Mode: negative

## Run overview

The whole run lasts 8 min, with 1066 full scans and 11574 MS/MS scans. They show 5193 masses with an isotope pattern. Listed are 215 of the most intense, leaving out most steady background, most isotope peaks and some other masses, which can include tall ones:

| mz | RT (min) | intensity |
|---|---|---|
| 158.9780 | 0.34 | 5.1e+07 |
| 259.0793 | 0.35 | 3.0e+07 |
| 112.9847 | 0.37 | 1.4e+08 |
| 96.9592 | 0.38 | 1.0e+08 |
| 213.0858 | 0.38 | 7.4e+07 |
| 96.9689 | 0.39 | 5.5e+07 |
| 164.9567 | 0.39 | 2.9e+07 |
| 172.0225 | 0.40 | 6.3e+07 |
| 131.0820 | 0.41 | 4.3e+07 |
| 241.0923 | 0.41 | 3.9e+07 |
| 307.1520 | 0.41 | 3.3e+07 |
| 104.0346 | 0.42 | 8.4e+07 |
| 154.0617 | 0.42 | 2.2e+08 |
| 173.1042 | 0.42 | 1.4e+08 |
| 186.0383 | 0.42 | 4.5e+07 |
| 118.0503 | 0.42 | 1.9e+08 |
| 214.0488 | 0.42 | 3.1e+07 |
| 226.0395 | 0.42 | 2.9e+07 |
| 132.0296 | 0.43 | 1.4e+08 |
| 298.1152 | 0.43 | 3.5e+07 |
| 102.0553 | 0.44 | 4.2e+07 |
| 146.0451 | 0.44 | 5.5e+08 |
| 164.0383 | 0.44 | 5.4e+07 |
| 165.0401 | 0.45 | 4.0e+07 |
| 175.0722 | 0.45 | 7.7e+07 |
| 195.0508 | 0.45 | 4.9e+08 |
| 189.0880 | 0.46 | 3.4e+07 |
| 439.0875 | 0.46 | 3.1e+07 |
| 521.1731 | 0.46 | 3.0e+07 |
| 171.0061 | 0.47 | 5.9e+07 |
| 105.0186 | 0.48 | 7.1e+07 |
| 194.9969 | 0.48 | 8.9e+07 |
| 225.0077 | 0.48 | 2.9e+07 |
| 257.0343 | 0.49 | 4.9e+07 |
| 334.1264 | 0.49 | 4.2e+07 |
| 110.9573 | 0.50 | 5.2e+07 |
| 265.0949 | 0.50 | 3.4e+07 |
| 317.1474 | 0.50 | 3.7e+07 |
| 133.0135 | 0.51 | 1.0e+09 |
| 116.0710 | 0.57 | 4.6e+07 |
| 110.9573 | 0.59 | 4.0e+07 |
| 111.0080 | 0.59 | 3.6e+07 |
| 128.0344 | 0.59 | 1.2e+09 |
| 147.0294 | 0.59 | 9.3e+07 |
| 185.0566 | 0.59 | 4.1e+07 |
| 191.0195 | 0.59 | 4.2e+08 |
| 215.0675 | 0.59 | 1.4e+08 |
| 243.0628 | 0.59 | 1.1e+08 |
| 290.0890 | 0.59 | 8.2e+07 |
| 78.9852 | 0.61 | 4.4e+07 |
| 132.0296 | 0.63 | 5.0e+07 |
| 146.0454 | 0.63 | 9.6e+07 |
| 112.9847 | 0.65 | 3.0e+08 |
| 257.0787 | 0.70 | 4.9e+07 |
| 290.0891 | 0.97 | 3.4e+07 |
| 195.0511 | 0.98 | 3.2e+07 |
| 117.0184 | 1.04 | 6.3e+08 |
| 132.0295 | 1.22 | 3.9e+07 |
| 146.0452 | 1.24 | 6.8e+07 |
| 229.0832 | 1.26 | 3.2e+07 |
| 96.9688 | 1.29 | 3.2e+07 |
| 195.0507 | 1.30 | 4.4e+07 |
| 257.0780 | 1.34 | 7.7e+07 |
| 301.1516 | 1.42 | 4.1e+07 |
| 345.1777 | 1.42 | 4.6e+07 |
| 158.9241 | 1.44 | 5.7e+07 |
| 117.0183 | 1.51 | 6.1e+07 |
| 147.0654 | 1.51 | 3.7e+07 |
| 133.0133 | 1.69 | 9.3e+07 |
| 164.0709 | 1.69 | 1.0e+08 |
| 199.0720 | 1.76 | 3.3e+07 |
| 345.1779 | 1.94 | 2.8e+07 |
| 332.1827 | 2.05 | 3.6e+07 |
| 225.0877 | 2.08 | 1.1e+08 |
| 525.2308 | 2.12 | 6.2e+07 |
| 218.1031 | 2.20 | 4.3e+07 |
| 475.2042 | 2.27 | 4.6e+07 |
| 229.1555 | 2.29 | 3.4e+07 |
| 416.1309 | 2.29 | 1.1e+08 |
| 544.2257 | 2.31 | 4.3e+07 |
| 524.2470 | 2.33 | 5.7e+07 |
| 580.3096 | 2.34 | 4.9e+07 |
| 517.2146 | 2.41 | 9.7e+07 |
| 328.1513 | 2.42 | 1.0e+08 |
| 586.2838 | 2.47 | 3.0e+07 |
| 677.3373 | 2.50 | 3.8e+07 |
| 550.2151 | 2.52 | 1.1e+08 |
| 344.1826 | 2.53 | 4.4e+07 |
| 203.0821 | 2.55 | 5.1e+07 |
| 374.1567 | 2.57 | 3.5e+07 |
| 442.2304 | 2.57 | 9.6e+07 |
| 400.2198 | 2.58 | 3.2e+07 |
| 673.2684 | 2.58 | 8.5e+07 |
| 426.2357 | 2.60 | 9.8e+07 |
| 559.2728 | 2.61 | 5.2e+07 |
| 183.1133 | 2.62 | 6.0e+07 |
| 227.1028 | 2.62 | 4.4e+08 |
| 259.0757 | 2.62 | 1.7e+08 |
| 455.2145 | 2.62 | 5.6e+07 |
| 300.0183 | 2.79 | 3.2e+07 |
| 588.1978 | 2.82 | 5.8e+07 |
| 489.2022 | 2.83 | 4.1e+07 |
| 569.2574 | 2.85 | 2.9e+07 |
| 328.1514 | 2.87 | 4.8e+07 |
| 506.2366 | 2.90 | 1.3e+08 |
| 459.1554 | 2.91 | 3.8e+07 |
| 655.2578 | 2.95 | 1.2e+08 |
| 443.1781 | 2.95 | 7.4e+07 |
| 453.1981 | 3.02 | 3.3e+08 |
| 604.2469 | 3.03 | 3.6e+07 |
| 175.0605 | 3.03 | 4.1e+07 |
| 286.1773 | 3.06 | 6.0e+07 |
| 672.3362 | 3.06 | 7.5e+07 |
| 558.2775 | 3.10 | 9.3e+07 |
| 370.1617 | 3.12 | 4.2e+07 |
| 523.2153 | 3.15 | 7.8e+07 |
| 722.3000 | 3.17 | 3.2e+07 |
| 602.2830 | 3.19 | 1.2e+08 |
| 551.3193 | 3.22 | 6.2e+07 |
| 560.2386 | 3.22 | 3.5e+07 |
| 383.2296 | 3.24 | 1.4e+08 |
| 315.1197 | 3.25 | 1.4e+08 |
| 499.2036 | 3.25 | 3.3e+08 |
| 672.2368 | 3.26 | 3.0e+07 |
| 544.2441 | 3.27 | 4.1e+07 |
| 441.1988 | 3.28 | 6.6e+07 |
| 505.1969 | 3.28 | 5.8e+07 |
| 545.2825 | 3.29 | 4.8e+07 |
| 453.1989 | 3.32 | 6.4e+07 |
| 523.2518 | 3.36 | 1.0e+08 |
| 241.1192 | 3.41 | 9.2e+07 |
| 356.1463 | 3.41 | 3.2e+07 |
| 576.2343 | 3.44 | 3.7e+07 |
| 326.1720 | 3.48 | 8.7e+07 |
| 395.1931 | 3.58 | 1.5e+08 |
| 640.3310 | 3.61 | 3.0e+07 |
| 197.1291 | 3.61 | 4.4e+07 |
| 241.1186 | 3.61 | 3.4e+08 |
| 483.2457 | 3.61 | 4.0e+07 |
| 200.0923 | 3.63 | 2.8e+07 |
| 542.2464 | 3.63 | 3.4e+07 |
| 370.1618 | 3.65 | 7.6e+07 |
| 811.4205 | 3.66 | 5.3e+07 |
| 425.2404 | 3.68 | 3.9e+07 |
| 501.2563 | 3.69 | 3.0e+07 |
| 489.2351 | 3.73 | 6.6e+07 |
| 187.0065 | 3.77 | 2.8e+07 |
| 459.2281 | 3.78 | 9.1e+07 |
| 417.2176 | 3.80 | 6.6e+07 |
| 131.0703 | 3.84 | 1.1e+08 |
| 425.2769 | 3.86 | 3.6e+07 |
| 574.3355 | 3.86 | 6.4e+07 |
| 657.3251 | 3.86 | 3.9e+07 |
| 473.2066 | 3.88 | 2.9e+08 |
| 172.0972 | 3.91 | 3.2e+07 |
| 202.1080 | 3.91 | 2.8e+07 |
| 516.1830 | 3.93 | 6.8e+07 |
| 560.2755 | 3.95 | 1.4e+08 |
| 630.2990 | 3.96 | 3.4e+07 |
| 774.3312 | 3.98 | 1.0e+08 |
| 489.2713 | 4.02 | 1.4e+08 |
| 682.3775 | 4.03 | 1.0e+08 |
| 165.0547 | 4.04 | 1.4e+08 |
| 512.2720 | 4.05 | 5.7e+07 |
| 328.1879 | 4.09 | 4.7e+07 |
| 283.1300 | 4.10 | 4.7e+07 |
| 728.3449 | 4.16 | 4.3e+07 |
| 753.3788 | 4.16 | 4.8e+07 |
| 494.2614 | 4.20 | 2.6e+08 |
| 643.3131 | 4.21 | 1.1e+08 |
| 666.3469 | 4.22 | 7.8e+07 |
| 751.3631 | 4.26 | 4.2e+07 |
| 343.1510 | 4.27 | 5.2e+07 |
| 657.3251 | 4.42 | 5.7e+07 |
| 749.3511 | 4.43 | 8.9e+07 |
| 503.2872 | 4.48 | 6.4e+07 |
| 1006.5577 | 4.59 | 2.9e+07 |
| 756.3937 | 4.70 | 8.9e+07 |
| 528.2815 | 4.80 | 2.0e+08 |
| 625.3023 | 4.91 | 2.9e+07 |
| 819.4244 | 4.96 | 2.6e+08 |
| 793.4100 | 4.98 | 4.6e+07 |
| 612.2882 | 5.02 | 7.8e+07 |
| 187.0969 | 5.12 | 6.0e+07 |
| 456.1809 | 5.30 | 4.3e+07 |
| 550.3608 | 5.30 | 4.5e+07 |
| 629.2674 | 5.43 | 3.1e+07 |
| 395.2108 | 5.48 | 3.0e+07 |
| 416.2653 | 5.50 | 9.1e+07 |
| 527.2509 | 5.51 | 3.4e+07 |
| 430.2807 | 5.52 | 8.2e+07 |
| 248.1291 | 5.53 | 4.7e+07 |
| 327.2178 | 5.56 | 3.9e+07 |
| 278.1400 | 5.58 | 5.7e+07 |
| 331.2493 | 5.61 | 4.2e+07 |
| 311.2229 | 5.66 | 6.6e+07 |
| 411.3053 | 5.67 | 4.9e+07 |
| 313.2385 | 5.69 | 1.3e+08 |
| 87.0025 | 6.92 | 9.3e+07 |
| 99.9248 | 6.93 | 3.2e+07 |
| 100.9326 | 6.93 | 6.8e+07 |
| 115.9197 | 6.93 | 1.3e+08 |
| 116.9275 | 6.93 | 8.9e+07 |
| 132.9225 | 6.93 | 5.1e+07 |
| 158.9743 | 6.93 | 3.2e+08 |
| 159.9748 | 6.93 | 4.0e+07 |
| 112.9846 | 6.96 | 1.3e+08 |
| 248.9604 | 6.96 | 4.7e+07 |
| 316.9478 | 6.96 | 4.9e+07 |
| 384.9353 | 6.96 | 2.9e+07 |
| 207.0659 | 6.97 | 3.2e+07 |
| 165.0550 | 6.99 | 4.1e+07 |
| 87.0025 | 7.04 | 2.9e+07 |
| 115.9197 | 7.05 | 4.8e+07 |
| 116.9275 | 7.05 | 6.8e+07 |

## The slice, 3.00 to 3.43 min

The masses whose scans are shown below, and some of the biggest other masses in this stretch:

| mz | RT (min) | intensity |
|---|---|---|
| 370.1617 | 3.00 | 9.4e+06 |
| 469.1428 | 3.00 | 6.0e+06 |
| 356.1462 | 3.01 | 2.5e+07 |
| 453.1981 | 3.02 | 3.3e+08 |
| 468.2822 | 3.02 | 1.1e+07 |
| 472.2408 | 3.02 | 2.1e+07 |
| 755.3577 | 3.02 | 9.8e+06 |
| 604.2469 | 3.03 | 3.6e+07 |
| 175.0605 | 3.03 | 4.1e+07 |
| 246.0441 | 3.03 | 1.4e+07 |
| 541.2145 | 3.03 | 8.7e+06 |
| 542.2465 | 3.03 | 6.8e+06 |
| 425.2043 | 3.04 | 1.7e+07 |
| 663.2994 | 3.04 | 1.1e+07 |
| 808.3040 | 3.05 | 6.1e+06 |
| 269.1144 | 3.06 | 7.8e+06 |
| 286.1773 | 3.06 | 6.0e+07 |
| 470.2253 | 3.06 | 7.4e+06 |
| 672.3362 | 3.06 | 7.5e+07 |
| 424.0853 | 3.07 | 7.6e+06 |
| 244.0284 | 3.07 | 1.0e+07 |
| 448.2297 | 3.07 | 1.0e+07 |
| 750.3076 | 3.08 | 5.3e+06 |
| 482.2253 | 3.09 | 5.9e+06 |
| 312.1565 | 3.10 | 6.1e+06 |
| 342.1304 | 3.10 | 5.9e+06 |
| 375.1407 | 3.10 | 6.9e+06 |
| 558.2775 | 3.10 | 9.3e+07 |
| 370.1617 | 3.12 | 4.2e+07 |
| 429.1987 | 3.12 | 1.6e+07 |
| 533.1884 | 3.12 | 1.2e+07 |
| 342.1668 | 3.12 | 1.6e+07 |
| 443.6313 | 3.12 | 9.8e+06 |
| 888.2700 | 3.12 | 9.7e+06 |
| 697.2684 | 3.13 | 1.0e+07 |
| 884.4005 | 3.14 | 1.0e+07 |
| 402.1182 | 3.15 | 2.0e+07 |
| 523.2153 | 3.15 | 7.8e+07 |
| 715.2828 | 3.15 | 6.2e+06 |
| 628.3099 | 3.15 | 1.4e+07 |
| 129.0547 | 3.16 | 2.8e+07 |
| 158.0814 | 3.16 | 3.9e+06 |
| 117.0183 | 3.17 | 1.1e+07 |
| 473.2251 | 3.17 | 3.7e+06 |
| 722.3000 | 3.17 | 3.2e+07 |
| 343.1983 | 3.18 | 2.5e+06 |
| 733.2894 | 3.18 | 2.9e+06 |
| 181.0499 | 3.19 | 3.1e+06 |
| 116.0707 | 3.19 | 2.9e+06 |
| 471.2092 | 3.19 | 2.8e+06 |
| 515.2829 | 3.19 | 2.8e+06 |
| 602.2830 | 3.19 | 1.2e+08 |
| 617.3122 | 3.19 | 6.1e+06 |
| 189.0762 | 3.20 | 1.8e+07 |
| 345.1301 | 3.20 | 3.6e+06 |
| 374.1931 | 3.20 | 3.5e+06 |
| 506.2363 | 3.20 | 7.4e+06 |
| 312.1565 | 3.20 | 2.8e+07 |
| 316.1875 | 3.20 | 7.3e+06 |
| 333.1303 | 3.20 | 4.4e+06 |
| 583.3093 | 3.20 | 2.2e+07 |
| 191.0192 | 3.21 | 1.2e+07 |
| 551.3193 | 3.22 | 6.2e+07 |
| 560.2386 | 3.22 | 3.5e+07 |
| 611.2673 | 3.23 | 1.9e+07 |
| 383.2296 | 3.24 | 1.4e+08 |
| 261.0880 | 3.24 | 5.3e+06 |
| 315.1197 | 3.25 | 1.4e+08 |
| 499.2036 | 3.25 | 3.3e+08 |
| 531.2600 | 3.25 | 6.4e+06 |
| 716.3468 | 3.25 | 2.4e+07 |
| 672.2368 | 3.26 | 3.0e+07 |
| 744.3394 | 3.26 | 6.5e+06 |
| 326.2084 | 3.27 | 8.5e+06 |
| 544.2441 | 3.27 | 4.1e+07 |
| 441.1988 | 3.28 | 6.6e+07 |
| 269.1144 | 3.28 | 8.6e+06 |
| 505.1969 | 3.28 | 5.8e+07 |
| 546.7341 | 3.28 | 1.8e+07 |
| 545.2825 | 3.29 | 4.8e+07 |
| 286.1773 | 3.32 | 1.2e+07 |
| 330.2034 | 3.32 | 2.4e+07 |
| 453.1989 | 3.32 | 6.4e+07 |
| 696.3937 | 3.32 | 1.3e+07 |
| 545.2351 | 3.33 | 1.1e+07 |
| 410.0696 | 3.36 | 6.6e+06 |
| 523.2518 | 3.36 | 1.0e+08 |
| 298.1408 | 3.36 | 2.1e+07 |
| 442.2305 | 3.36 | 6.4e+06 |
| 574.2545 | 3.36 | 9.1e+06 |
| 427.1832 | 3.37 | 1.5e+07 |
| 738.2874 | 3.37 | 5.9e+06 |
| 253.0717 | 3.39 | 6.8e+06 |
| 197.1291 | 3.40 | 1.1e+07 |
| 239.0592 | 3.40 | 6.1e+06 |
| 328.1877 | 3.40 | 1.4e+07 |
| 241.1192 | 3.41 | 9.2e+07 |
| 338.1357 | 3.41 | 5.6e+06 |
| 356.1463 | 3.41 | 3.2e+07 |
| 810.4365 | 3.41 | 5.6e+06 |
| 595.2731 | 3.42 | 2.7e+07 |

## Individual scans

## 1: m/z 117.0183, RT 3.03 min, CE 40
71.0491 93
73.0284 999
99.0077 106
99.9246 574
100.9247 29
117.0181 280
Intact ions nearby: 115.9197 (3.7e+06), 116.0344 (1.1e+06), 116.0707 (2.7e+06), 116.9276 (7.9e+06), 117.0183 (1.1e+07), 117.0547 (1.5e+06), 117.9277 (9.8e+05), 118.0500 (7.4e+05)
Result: [M-H]- of C4H6O4; best candidate, uncertain: Succinic acid, O=C(O)CCC(=O)O. (p = 0.65).
Peak formulas, by exact mass: 73.0284 C3H5O2- (loss of CO2); 99.0077 C4H3O3- (loss of H2O); 117.0181 C4H5O4- precursor
Chance of each structure for C4H6O4 [M-H]-: 0.65 Succinic acid, O=C(O)CCC(=O)O; 0.35 none of these

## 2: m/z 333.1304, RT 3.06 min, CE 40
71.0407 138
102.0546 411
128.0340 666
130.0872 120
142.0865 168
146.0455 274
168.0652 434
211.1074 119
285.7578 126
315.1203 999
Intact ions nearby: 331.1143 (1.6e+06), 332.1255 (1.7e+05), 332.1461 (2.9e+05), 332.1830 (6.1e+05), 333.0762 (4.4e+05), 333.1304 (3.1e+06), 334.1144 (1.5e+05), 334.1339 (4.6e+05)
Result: Composition C13H21N2O8-; not identified further. This ion alone may not settle the call. (p = 0.92).
Peak formulas, by exact mass: 102.0546 C4H8NO2-; 128.0340 C5H6NO3-; 130.0872 C6H12NO2-; 142.0865 C7H12NO2- (loss of C6H9NO6); 146.0455 C5H8NO4- (loss of C8H13NO4); 168.0652 C8H10NO3- (loss of C5H11NO5); 211.1074 C10H15N2O3- (loss of C3H6O5)

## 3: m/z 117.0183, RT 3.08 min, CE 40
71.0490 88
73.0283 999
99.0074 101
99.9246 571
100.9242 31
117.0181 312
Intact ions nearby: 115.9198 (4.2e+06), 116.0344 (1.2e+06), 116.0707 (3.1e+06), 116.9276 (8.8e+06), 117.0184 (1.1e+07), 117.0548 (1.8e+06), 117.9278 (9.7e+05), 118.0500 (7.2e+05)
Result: [M-H]- of C4H6O4; best candidate, uncertain: Succinic acid, O=C(O)CCC(=O)O. (p = 0.65) The spectrum may be mixed.
Peak formulas, by exact mass: 73.0283 C3H5O2- (loss of CO2); 99.0074 C4H3O3- (loss of H2O); 117.0181 C4H5O4- precursor
Chance of each structure for C4H6O4 [M-H]-: 0.65 Succinic acid, O=C(O)CCC(=O)O; 0.35 none of these

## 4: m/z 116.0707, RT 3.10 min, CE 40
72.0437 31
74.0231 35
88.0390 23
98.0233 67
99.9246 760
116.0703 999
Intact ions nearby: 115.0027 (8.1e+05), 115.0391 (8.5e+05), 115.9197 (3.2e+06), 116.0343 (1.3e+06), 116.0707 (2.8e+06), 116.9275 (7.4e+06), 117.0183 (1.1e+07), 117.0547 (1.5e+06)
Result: Likely formula C5H11NO2 ([M-H]-, ion C5H10NO2-). The spectrum may be mixed.

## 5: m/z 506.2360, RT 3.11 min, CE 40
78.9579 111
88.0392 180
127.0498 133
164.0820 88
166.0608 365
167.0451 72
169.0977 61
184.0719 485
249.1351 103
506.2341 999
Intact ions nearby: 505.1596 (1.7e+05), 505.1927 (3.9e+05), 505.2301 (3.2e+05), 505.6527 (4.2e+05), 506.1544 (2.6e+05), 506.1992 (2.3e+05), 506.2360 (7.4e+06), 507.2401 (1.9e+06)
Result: Likely formula C22H33N7O7 ([M-H]-, ion C22H32N7O7-). (p = 0.80).
Peak formulas, by exact mass: 88.0392 C3H6NO2-; 127.0498 C5H7N2O2-; 164.0820 C8H10N3O-; 166.0608 C7H8N3O2-; 167.0451 C7H7N2O3-; 169.0977 C8H13N2O2-; 184.0719 C7H10N3O3-; 506.2341 C22H32N7O7- precursor

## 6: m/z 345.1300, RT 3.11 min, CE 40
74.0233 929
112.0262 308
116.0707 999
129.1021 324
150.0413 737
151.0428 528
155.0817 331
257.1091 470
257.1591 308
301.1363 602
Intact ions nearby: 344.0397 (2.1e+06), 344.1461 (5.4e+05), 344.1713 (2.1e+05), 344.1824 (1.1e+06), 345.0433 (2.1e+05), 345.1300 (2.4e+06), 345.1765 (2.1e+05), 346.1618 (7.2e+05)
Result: Precursor loses CO2 to 301.1363. Candidate ion formulas, none certain: C14H21N2O8-, score 0.54. If right, neutral C14H22N2O8, [M-H]-. Under C14H21N2O8-: assigned product ions: 301.1363 C13H21N2O6-, 155.0817 C7H11N2O2-, 129.1021 C6H13N2O-, 116.0707 C5H10NO2-, 74.0233 C2H4NO2-.

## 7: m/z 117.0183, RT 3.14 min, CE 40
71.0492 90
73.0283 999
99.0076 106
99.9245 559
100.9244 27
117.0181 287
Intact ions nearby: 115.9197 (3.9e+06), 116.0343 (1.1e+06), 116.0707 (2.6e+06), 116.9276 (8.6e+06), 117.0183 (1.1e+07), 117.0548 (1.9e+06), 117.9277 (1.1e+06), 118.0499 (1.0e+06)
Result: [M-H]- of C4H6O4; best candidate, uncertain: Succinic acid, O=C(O)CCC(=O)O. (p = 0.65) The spectrum may be mixed.
Peak formulas, by exact mass: 73.0283 C3H5O2- (loss of CO2); 99.0076 C4H3O3- (loss of H2O); 117.0181 C4H5O4- precursor
Chance of each structure for C4H6O4 [M-H]-: 0.65 Succinic acid, O=C(O)CCC(=O)O; 0.35 none of these

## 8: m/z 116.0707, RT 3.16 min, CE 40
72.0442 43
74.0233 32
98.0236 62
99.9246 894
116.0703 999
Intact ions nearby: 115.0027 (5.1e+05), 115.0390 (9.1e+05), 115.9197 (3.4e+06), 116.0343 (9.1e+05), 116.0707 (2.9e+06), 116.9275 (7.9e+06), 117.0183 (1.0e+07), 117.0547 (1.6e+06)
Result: Likely formula C5H11NO2 ([M-H]-, ion C5H10NO2-). The spectrum may be mixed.

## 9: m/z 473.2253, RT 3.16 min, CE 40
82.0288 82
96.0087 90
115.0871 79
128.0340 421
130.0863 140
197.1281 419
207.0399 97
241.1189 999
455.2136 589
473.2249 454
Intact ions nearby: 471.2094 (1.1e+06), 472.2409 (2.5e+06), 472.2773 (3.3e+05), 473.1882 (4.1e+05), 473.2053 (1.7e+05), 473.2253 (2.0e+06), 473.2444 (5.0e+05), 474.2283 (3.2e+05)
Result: Precursor loses H2O to 455.2136. Low-mass fragments fit 128.0340 C5H6NO3-, 115.0871 C5H11N2O-, 96.0087 C4H2NO2-. Candidate ion formulas, none certain: C20H33N4O9-, score 0.33; C25H33N2O7-, score 0.12.

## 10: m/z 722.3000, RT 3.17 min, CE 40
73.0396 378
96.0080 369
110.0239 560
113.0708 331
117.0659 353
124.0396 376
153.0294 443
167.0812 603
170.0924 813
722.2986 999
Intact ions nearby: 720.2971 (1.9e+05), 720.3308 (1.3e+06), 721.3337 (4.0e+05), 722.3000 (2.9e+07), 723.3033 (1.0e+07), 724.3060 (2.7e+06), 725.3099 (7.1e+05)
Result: Low-mass fragments fit 113.0708 C5H9N2O-, 110.0239 C5H4NO2-, 96.0080 C4H2NO2-, 73.0396 C2H5N2O-.

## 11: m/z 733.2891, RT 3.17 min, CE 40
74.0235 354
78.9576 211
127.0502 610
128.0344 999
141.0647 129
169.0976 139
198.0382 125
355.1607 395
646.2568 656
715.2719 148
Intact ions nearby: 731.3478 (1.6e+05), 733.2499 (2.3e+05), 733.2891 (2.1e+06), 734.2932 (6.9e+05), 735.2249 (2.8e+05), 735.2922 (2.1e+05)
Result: Precursor loses H2O to 715.2719. Low-mass fragments fit 128.0344 C5H6NO3-, 74.0235 C2H4NO2-.

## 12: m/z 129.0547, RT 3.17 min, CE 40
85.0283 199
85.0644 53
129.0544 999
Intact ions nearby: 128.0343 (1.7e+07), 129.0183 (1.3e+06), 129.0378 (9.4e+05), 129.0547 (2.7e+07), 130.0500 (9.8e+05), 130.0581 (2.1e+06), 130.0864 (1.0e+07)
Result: Composition C6H9O3-; not identified further. (p = 1.00).
Peak formulas, by exact mass: 85.0283 C4H5O2- (loss of C2H4O); 85.0644 C5H9O- (loss of CO2); 129.0544 C6H9O3- precursor

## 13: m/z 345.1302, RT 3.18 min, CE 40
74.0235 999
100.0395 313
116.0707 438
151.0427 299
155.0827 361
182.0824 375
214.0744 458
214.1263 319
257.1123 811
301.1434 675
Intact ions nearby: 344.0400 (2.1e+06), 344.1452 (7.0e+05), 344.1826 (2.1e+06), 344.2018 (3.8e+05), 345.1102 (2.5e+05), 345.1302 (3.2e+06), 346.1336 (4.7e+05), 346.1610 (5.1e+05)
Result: Low-mass fragments fit 116.0707 C5H10NO2-, 100.0395 C4H6NO2-, 74.0235 C2H4NO2-.

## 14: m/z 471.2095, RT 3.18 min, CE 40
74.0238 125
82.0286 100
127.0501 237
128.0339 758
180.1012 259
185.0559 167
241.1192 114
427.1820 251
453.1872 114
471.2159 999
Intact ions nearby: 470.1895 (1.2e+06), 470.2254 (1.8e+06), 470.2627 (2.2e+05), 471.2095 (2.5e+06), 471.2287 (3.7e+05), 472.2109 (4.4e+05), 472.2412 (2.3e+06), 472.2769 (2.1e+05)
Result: Low-mass fragments fit 128.0339 C5H6NO3-, 74.0238 C2H4NO2-. Candidate ion formulas, none certain: C20H31N4O9-, score 0.11.

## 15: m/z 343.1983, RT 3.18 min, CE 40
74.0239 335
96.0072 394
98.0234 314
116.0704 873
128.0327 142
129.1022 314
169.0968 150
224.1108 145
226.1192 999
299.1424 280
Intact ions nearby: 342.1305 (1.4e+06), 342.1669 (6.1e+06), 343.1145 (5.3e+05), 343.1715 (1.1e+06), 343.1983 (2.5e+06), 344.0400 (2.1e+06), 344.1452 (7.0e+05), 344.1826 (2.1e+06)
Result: Low-mass fragments fit 116.0704 C5H10NO2-, 74.0239 C2H4NO2-. Candidate ion formulas, none certain: C15H27N4O5-, score 0.40.

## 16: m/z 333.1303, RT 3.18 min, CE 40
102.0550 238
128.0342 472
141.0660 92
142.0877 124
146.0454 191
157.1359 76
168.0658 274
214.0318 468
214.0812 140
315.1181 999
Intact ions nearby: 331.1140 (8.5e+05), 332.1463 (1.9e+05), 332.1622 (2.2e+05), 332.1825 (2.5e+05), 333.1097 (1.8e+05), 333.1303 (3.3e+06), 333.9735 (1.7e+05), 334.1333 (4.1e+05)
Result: Composition C13H21N2O8-; not identified further. (p = 0.92). Class: Carboxylic acids and derivatives. This ion alone may not settle the call.
Peak formulas, by exact mass: 102.0550 C4H8NO2-; 128.0342 C5H6NO3-; 141.0660 C6H9N2O2- (loss of C7H12O6); 146.0454 C5H8NO4- (loss of C8H13NO4); 168.0658 C8H10NO3- (loss of C5H11NO5); 315.1181 C13H19N2O7- (loss of H2O)

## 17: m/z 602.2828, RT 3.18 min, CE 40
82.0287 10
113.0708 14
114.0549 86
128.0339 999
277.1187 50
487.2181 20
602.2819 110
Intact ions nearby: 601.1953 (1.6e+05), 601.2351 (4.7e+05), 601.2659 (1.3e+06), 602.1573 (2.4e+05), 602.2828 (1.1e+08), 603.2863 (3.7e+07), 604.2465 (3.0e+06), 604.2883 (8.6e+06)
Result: Likely formula C29H41N5O9 ([M-H]-, ion C29H40N5O9-). (p = 0.99).
Peak formulas, by exact mass: 114.0549 C5H8NO2-; 128.0339 C5H6NO3-; 602.2819 C29H40N5O9- precursor

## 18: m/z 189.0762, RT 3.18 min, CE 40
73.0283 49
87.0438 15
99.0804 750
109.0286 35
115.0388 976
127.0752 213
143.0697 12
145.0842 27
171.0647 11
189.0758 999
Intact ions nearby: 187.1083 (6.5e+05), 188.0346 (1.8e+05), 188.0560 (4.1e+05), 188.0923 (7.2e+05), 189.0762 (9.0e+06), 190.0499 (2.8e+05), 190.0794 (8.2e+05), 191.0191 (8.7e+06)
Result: Composition C8H13O5-; not identified further. (p = 1.00).
Peak formulas, by exact mass: 73.0283 C3H5O2- (loss of C5H8O3); 99.0804 C6H11O- (loss of C2H2O4); 115.0388 C5H7O3- (loss of C3H6O2); 127.0752 C7H11O2- (loss of CH2O3); 189.0758 C8H13O5- precursor

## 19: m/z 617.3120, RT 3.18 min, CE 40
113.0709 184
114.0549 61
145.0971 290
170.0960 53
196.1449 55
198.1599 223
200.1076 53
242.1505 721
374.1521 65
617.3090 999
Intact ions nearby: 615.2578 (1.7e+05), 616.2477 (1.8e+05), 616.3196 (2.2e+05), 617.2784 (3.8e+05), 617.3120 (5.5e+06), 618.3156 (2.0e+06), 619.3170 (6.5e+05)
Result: Low-mass fragments fit 170.0960 C12H12N-, 114.0549 C5H8NO2-, 113.0709 C5H9N2O-.

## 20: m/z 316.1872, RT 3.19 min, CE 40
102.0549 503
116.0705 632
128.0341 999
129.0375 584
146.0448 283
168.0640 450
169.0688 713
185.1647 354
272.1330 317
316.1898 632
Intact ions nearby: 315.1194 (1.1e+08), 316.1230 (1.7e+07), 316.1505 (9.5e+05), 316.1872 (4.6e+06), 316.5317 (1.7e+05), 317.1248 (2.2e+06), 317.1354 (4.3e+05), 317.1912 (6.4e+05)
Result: Likely formula C14H27N3O5 ([M-H]-, ion C14H26N3O5-). The call may need more than this one scan. (p = 0.70) The spectrum may be mixed.
Peak formulas, by exact mass: 102.0549 C4H8NO2-; 116.0705 C5H10NO2-; 128.0341 C5H6NO3- (loss of C9H20N2O2); 146.0448 C5H8NO4- (loss of C9H18N2O); 168.0640 C8H10NO3- (loss of C6H16N2O2); 185.1647 C10H21N2O- (loss of C4H5NO4)
Chance of each structure for C14H27N3O5 [M-H]-: 0.08 Ser-Val-Ile, CCC(C)C(NC(=O)C(NC(=O)C(N)CO)C(C)C)C(=O)O; 0.05 Ser-Val-Leu, CC(C)CC(NC(=O)C(NC(=O)C(N)CO)C(C)C)C(=O)O; 0.87 none of these

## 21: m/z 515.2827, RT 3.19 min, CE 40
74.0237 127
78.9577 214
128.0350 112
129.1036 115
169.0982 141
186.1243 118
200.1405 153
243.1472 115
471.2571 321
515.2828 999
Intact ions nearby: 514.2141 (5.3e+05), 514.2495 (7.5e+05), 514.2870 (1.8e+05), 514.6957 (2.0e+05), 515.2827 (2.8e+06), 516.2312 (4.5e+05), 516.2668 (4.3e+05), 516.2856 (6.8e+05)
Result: Low-mass fragments fit 74.0237 C2H4NO2-.

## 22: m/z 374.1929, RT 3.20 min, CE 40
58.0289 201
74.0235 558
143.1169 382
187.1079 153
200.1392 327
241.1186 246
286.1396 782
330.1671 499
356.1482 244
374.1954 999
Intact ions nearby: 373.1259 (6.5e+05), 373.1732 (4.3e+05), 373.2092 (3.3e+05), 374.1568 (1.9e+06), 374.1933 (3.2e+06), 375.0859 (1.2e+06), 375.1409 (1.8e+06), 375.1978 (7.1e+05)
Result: Low-mass fragments fit 74.0235 C2H4NO2-, 58.0289 C2H4NO-. Candidate ion formulas, none certain: C16H28N3O7-, score 0.26.

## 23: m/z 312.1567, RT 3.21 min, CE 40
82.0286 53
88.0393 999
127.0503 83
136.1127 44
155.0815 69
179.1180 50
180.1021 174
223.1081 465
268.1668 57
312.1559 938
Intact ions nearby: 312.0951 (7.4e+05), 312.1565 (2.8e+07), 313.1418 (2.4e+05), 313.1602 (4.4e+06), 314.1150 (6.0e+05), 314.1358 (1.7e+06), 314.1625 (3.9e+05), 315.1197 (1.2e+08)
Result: Composition C14H22N3O5-; not identified further. (p = 0.99).
Peak formulas, by exact mass: 82.0286 C4H4NO-; 88.0393 C3H6NO2-; 127.0503 C5H7N2O2- (loss of C9H15NO3); 136.1127 C9H14N- (loss of C5H8N2O5); 155.0815 C7H11N2O2- (loss of C7H11NO3); 179.1180 C10H15N2O- (loss of C4H7NO4); 180.1021 C10H14NO2- (loss of C4H8N2O3); 223.1081 C11H15N2O3- (loss of C3H7NO2); 312.1559 C14H22N3O5- precursor

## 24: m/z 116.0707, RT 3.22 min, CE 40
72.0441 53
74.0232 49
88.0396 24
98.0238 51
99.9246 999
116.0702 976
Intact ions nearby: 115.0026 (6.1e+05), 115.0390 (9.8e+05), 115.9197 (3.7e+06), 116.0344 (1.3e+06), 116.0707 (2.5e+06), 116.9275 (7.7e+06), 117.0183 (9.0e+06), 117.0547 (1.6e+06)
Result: Likely formula C5H11NO2 ([M-H]-, ion C5H10NO2-). The spectrum may be mixed.

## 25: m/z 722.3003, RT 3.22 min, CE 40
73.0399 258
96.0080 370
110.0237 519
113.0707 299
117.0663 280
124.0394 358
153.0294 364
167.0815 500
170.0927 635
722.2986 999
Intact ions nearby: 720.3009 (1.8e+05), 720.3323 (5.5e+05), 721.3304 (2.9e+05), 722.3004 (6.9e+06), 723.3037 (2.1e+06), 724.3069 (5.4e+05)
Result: Low-mass fragments fit 113.0707 C5H9N2O-, 110.0237 C5H4NO2-, 96.0080 C4H2NO2-, 73.0399 C2H5N2O-.

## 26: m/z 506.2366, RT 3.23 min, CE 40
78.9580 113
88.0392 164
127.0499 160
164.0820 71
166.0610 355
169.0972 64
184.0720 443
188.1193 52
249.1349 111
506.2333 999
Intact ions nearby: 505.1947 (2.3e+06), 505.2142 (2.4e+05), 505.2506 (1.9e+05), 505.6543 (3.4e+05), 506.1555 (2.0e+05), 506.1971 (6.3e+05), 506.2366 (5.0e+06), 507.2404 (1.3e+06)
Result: Likely formula C22H33N7O7 ([M-H]-, ion C22H32N7O7-). (p = 0.80).
Peak formulas, by exact mass: 88.0392 C3H6NO2-; 127.0499 C5H7N2O2-; 164.0820 C8H10N3O-; 166.0610 C7H8N3O2-; 169.0972 C8H13N2O2-; 184.0720 C7H10N3O3-; 506.2333 C22H32N7O7- precursor

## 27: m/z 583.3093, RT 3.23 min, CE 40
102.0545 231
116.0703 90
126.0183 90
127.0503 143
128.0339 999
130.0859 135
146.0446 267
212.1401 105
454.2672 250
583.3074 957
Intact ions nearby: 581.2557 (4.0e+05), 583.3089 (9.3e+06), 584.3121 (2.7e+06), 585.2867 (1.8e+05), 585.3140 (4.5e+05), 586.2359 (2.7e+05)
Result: Precursor loses C5H7NO3 to 454.2672. Low-mass fragments fit 128.0339 C5H6NO3-, 126.0183 C5H4NO3-, 116.0703 C5H10NO2-, 102.0545 C4H8NO2-.

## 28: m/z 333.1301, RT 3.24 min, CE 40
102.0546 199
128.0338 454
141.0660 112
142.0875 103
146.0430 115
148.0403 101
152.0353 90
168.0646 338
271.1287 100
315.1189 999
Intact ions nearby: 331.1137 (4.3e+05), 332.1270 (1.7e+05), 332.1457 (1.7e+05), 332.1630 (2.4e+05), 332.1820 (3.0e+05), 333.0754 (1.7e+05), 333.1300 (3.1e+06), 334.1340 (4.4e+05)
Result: Composition C13H21N2O8-; not identified further. This ion alone may not settle the call. (p = 0.92).
Peak formulas, by exact mass: 102.0546 C4H8NO2-; 128.0338 C5H6NO3-; 141.0660 C6H9N2O2- (loss of C7H12O6); 148.0403 C8H6NO2-; 152.0353 C7H6NO3- (loss of C6H15NO5); 168.0646 C8H10NO3- (loss of C5H11NO5); 271.1287 C12H19N2O5- (loss of CH2O3); 315.1189 C13H19N2O7- (loss of H2O)

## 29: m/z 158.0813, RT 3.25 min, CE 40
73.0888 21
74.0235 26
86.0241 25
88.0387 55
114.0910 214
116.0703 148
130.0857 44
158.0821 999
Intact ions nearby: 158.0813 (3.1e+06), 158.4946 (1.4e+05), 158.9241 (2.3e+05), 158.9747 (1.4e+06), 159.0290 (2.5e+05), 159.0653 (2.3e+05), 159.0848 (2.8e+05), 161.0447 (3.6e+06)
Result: Composition C7H12NO3-; not identified further. (p = 1.00). Class: Carboxylic acids and derivatives.
Peak formulas, by exact mass: 74.0235 C2H4NO2- (loss of C5H8O); 86.0241 C3H4NO2- (loss of C4H8O); 88.0387 C3H6NO2- (loss of C4H6O); 114.0910 C6H12NO- (loss of CO2); 116.0703 C5H10NO2- (loss of C2H2O); 130.0857 C6H12NO2- (loss of CO); 158.0821 C7H12NO3- precursor

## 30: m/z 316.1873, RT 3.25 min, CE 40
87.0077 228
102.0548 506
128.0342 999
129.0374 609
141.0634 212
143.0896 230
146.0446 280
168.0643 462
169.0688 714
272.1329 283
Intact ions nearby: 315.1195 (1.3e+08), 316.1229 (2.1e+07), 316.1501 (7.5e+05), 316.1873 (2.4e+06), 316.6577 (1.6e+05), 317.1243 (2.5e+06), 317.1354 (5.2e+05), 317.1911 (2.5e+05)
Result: Best ion formula, uncertain: C14H26N3O5-. The call may need more than this one scan. (p = 0.77) The spectrum may be mixed.
Peak formulas, by exact mass: 87.0077 C3H3O3-; 102.0548 C4H8NO2-; 128.0342 C5H6NO3- (loss of C9H20N2O2); 146.0446 C5H8NO4- (loss of C9H18N2O); 168.0643 C8H10NO3- (loss of C6H16N2O2)
Chance of each structure for C14H27N3O5 [M-H]-: 0.08 Ser-Val-Ile, CCC(C)C(NC(=O)C(NC(=O)C(N)CO)C(C)C)C(=O)O; 0.05 Ser-Val-Leu, CC(C)CC(NC(=O)C(NC(=O)C(N)CO)C(C)C)C(=O)O; 0.87 none of these

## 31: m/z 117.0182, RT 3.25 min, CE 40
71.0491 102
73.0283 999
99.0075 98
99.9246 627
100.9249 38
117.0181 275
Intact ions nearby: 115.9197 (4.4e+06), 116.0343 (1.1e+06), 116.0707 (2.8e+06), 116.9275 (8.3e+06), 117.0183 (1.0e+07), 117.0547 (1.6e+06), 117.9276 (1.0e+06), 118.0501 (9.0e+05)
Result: [M-H]- of C4H6O4; best candidate, uncertain: Succinic acid, O=C(O)CCC(=O)O. (p = 0.65) The spectrum may be mixed.
Peak formulas, by exact mass: 73.0283 C3H5O2- (loss of CO2); 99.0075 C4H3O3- (loss of H2O); 117.0181 C4H5O4- precursor
Chance of each structure for C4H6O4 [M-H]-: 0.65 Succinic acid, O=C(O)CCC(=O)O; 0.35 none of these

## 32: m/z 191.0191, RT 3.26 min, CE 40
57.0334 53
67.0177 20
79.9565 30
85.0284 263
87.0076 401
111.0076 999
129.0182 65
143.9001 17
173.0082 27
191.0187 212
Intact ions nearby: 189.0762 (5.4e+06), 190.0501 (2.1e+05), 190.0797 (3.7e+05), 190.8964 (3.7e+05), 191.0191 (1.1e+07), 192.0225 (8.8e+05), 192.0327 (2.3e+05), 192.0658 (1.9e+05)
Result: [M-H]- of Citric acid (C6H8O7); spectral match. O=C(O)CC(O)(CC(=O)O)C(=O)O.
Peak formulas, by exact mass: 57.0334 C3H5O- (loss of C3H2O6); 85.0284 C4H5O2- (loss of C2H2O5); 87.0076 C3H3O3- (loss of C3H4O4); 111.0076 C5H3O3- (loss of CH4O4); 129.0182 C5H5O4- (loss of CH2O3); 173.0082 C6H5O6- (loss of H2O); 191.0187 C6H7O7- precursor

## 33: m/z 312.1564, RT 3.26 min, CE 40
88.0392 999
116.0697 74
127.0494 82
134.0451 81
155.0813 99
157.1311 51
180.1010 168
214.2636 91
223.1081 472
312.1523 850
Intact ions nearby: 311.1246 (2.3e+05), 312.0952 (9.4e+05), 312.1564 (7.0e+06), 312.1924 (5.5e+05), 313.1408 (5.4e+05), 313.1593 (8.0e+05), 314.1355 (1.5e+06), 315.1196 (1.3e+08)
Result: Composition C14H22N3O5-; not identified further. (p = 0.99).
Peak formulas, by exact mass: 88.0392 C3H6NO2-; 116.0697 C5H10NO2- (loss of C9H12N2O3); 127.0494 C5H7N2O2- (loss of C9H15NO3); 134.0451 C4H8NO4- (loss of C10H14N2O); 155.0813 C7H11N2O2- (loss of C7H11NO3); 180.1010 C10H14NO2- (loss of C4H8N2O3); 223.1081 C11H15N2O3- (loss of C3H7NO2); 312.1523 C14H22N3O5- precursor

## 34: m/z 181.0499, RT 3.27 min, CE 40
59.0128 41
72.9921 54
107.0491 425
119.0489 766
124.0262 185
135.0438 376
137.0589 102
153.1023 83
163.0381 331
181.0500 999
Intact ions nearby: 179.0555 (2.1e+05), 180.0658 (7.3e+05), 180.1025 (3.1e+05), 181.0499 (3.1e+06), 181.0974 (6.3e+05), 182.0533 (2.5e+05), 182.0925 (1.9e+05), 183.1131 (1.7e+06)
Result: Composition C9H9O4-; not identified further. (p = 1.00).
Peak formulas, by exact mass: 59.0128 C2H3O2- (loss of C7H6O2); 72.9921 C2HO3- (loss of C7H8O); 107.0491 C7H7O- (loss of C2H2O3); 119.0489 C8H7O- (loss of CH2O3); 135.0438 C8H7O2- (loss of CH2O2); 137.0589 C8H9O2- (loss of CO2); 163.0381 C9H7O3- (loss of H2O); 181.0500 C9H9O4- precursor

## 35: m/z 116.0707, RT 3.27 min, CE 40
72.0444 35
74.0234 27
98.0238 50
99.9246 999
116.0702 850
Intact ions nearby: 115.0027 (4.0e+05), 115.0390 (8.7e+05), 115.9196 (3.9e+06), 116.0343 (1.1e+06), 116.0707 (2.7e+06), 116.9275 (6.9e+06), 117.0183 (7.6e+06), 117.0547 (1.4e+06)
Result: Likely formula C5H11NO2 ([M-H]-, ion C5H10NO2-). The spectrum may be mixed.

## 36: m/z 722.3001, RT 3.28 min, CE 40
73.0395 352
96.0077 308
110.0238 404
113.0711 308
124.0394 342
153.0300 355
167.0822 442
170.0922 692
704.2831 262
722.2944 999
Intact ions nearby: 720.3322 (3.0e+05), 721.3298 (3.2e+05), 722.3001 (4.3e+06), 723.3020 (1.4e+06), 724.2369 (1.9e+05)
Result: Precursor loses H2O to 704.2831. Low-mass fragments fit 113.0711 C5H9N2O-, 110.0238 C5H4NO2-, 73.0395 C2H5N2O-.

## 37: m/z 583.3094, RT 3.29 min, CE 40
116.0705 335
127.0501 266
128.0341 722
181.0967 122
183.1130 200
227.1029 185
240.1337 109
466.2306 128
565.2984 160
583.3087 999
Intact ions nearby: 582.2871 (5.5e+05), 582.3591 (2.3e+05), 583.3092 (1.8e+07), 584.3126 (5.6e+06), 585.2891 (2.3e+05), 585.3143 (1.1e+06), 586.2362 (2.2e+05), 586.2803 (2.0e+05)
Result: Low-mass fragments fit 128.0341 C5H6NO3-, 116.0705 C5H10NO2-.

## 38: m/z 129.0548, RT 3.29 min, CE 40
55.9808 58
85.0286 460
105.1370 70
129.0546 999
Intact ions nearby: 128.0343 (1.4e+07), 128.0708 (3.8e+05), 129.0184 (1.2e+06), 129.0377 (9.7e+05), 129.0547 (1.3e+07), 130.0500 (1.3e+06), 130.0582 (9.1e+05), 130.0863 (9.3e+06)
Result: Best ion formula, uncertain: C6H9O3-. (p = 0.72).
Peak formulas, by exact mass: 85.0286 C4H5O2- (loss of C2H4O); 129.0546 C6H9O3- precursor

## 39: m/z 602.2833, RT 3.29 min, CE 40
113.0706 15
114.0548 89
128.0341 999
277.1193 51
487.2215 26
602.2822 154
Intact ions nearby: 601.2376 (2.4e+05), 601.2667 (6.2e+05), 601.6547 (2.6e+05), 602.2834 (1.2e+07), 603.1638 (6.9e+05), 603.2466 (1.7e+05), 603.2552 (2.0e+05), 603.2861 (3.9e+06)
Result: Likely formula C29H41N5O9 ([M-H]-, ion C29H40N5O9-). (p = 0.99).
Peak formulas, by exact mass: 114.0548 C5H8NO2-; 128.0341 C5H6NO3-; 602.2822 C29H40N5O9- precursor

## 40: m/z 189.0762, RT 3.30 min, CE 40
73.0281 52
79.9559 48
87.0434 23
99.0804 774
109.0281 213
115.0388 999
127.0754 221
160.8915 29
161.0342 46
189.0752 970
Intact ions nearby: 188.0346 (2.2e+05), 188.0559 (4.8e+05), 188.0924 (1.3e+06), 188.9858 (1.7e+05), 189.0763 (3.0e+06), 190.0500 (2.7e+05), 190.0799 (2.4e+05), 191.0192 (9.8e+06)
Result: Composition C8H13O5-; not identified further. (p = 1.00).
Peak formulas, by exact mass: 73.0281 C3H5O2- (loss of C5H8O3); 99.0804 C6H11O- (loss of C2H2O4); 109.0281 C6H5O2-; 115.0388 C5H7O3- (loss of C3H6O2); 127.0754 C7H11O2- (loss of CH2O3); 189.0752 C8H13O5- precursor

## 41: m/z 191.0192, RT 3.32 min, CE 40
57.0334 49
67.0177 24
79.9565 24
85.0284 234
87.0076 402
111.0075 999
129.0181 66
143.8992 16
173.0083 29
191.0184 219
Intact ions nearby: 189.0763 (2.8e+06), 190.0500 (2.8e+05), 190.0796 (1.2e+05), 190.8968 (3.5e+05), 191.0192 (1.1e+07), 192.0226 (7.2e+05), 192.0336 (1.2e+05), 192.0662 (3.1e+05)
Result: Citric acid, C6H8O7, [M-H]-, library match (level 2). SMILES OC(CC(=O)O)(CC(=O)O)C(=O)O.
Peak formulas, by exact mass: 57.0334 C3H5O- (loss of C3H2O6); 85.0284 C4H5O2- (loss of C2H2O5); 87.0076 C3H3O3- (loss of C3H4O4); 111.0075 C5H3O3- (loss of CH4O4); 129.0181 C5H5O4- (loss of CH2O3); 173.0083 C6H5O6- (loss of H2O); 191.0184 C6H7O7- precursor

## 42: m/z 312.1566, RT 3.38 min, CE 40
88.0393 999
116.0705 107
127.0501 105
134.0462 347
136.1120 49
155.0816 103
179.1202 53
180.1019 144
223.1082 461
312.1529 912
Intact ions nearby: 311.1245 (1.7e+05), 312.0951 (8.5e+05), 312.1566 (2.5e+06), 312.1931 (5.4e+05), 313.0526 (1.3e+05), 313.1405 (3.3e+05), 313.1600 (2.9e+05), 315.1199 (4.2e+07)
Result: Composition C14H22N3O5-; not identified further. Possibly formed in the source. (p = 0.99).
Peak formulas, by exact mass: 88.0393 C3H6NO2-; 116.0705 C5H10NO2- (loss of C9H12N2O3); 127.0501 C5H7N2O2- (loss of C9H15NO3); 136.1120 C9H14N- (loss of C5H8N2O5); 155.0816 C7H11N2O2- (loss of C7H11NO3); 180.1019 C10H14NO2- (loss of C4H8N2O3); 223.1082 C11H15N2O3- (loss of C3H7NO2); 312.1529 C14H22N3O5- precursor

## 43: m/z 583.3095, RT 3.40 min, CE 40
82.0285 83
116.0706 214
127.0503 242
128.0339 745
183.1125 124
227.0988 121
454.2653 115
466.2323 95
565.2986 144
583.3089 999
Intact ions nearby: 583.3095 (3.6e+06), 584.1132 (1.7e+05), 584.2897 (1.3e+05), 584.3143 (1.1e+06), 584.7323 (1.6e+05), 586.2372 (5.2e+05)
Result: Precursor loses C5H7NO3 to 454.2653. Low-mass fragments fit 128.0339 C5H6NO3-, 116.0706 C5H10NO2-.

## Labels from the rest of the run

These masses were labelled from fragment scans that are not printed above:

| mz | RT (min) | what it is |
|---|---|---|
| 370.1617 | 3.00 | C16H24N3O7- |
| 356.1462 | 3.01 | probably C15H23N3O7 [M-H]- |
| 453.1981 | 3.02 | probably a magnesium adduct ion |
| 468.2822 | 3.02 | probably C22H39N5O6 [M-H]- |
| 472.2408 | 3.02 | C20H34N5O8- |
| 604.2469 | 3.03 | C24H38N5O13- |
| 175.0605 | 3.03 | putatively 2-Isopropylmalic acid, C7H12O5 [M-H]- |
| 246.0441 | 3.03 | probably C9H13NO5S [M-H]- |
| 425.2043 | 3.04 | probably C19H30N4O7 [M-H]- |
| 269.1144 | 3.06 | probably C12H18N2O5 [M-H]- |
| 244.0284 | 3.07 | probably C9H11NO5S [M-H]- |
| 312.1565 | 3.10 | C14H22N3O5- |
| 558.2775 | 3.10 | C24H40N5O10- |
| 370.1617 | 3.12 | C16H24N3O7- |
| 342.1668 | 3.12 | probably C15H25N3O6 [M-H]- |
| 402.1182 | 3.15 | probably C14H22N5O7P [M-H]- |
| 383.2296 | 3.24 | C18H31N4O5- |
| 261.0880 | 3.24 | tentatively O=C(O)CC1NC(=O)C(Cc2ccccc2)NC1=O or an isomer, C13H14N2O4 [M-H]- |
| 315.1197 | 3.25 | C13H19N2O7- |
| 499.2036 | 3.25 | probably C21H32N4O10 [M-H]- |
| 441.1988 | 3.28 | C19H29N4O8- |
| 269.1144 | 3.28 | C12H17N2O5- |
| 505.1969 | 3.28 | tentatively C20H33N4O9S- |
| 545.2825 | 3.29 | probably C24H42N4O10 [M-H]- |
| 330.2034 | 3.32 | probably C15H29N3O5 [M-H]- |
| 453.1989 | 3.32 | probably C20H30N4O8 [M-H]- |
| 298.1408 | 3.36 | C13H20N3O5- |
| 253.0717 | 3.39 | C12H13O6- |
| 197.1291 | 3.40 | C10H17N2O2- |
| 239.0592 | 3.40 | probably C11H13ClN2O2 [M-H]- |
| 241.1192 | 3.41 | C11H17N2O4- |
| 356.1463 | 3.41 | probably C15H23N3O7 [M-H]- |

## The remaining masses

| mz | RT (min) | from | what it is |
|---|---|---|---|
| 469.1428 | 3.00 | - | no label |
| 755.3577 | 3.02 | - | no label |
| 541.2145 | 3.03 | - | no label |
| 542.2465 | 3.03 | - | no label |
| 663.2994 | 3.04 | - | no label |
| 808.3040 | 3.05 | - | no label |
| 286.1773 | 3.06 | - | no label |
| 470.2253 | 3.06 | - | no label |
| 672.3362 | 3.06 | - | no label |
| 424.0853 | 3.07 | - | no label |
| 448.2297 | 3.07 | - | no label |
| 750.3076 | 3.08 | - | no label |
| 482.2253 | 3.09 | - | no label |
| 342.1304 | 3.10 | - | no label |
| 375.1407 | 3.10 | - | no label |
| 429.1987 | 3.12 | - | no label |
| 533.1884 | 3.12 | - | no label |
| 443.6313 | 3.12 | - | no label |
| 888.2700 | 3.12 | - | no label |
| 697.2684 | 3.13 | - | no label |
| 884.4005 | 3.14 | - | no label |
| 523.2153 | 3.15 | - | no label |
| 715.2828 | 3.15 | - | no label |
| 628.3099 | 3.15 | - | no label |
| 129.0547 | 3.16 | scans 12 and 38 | C6H9O3- |
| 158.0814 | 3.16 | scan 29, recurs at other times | C7H12NO3- (perhaps background, or a peak's tail) |
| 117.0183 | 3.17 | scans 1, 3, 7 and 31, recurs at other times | tentatively Succinic acid, C4H6O4 [M-H]- (perhaps background, or a peak's tail) |
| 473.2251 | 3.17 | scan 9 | no label |
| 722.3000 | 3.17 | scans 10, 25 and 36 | no label |
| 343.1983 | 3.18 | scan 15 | no label |
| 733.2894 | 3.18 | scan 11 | no label |
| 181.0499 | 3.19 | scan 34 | C9H9O4- |
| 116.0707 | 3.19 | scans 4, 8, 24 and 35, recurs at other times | probably C5H11NO2 [M-H]- (the spectrum may be mixed) (perhaps background, or a peak's tail) |
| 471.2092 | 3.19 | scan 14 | no label |
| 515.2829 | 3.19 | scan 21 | no label |
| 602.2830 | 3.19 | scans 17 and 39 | probably C29H41N5O9 [M-H]- |
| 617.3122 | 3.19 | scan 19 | no label |
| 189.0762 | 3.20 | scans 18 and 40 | C8H13O5- |
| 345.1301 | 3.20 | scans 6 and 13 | no label |
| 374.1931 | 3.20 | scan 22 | no label |
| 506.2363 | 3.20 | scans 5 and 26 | probably C22H33N7O7 [M-H]- |
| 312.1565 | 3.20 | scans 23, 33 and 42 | C14H22N3O5- |
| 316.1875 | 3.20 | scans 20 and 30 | probably C14H27N3O5 [M-H]- (the spectrum may be mixed) |
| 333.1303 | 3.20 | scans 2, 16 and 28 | probably C13H21N2O8- |
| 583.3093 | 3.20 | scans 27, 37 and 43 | no label |
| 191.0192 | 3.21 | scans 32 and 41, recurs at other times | putatively Citric acid, C6H8O7 [M-H]- (perhaps background, or a peak's tail) |
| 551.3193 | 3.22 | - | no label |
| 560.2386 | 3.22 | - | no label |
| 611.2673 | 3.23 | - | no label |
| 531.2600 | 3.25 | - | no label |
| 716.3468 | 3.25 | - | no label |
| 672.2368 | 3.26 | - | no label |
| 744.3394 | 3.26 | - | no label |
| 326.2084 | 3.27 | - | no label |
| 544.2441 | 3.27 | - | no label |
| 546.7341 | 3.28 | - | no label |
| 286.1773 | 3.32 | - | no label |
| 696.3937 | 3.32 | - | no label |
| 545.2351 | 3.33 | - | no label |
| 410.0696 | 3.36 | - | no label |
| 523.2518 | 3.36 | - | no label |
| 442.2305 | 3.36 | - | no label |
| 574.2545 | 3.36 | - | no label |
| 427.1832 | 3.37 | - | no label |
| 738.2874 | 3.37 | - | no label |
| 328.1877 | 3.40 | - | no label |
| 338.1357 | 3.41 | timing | probably [M-H-H2O]- of the molecule that gives 356.1463 (C15H23N3O7) |
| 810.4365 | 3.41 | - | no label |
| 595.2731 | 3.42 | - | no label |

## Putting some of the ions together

- At 3.41 min, 2 masses probably come from one molecule, C15H23N3O7: 356.1463 [M-H]- and 338.1357 [M-H-H2O]-.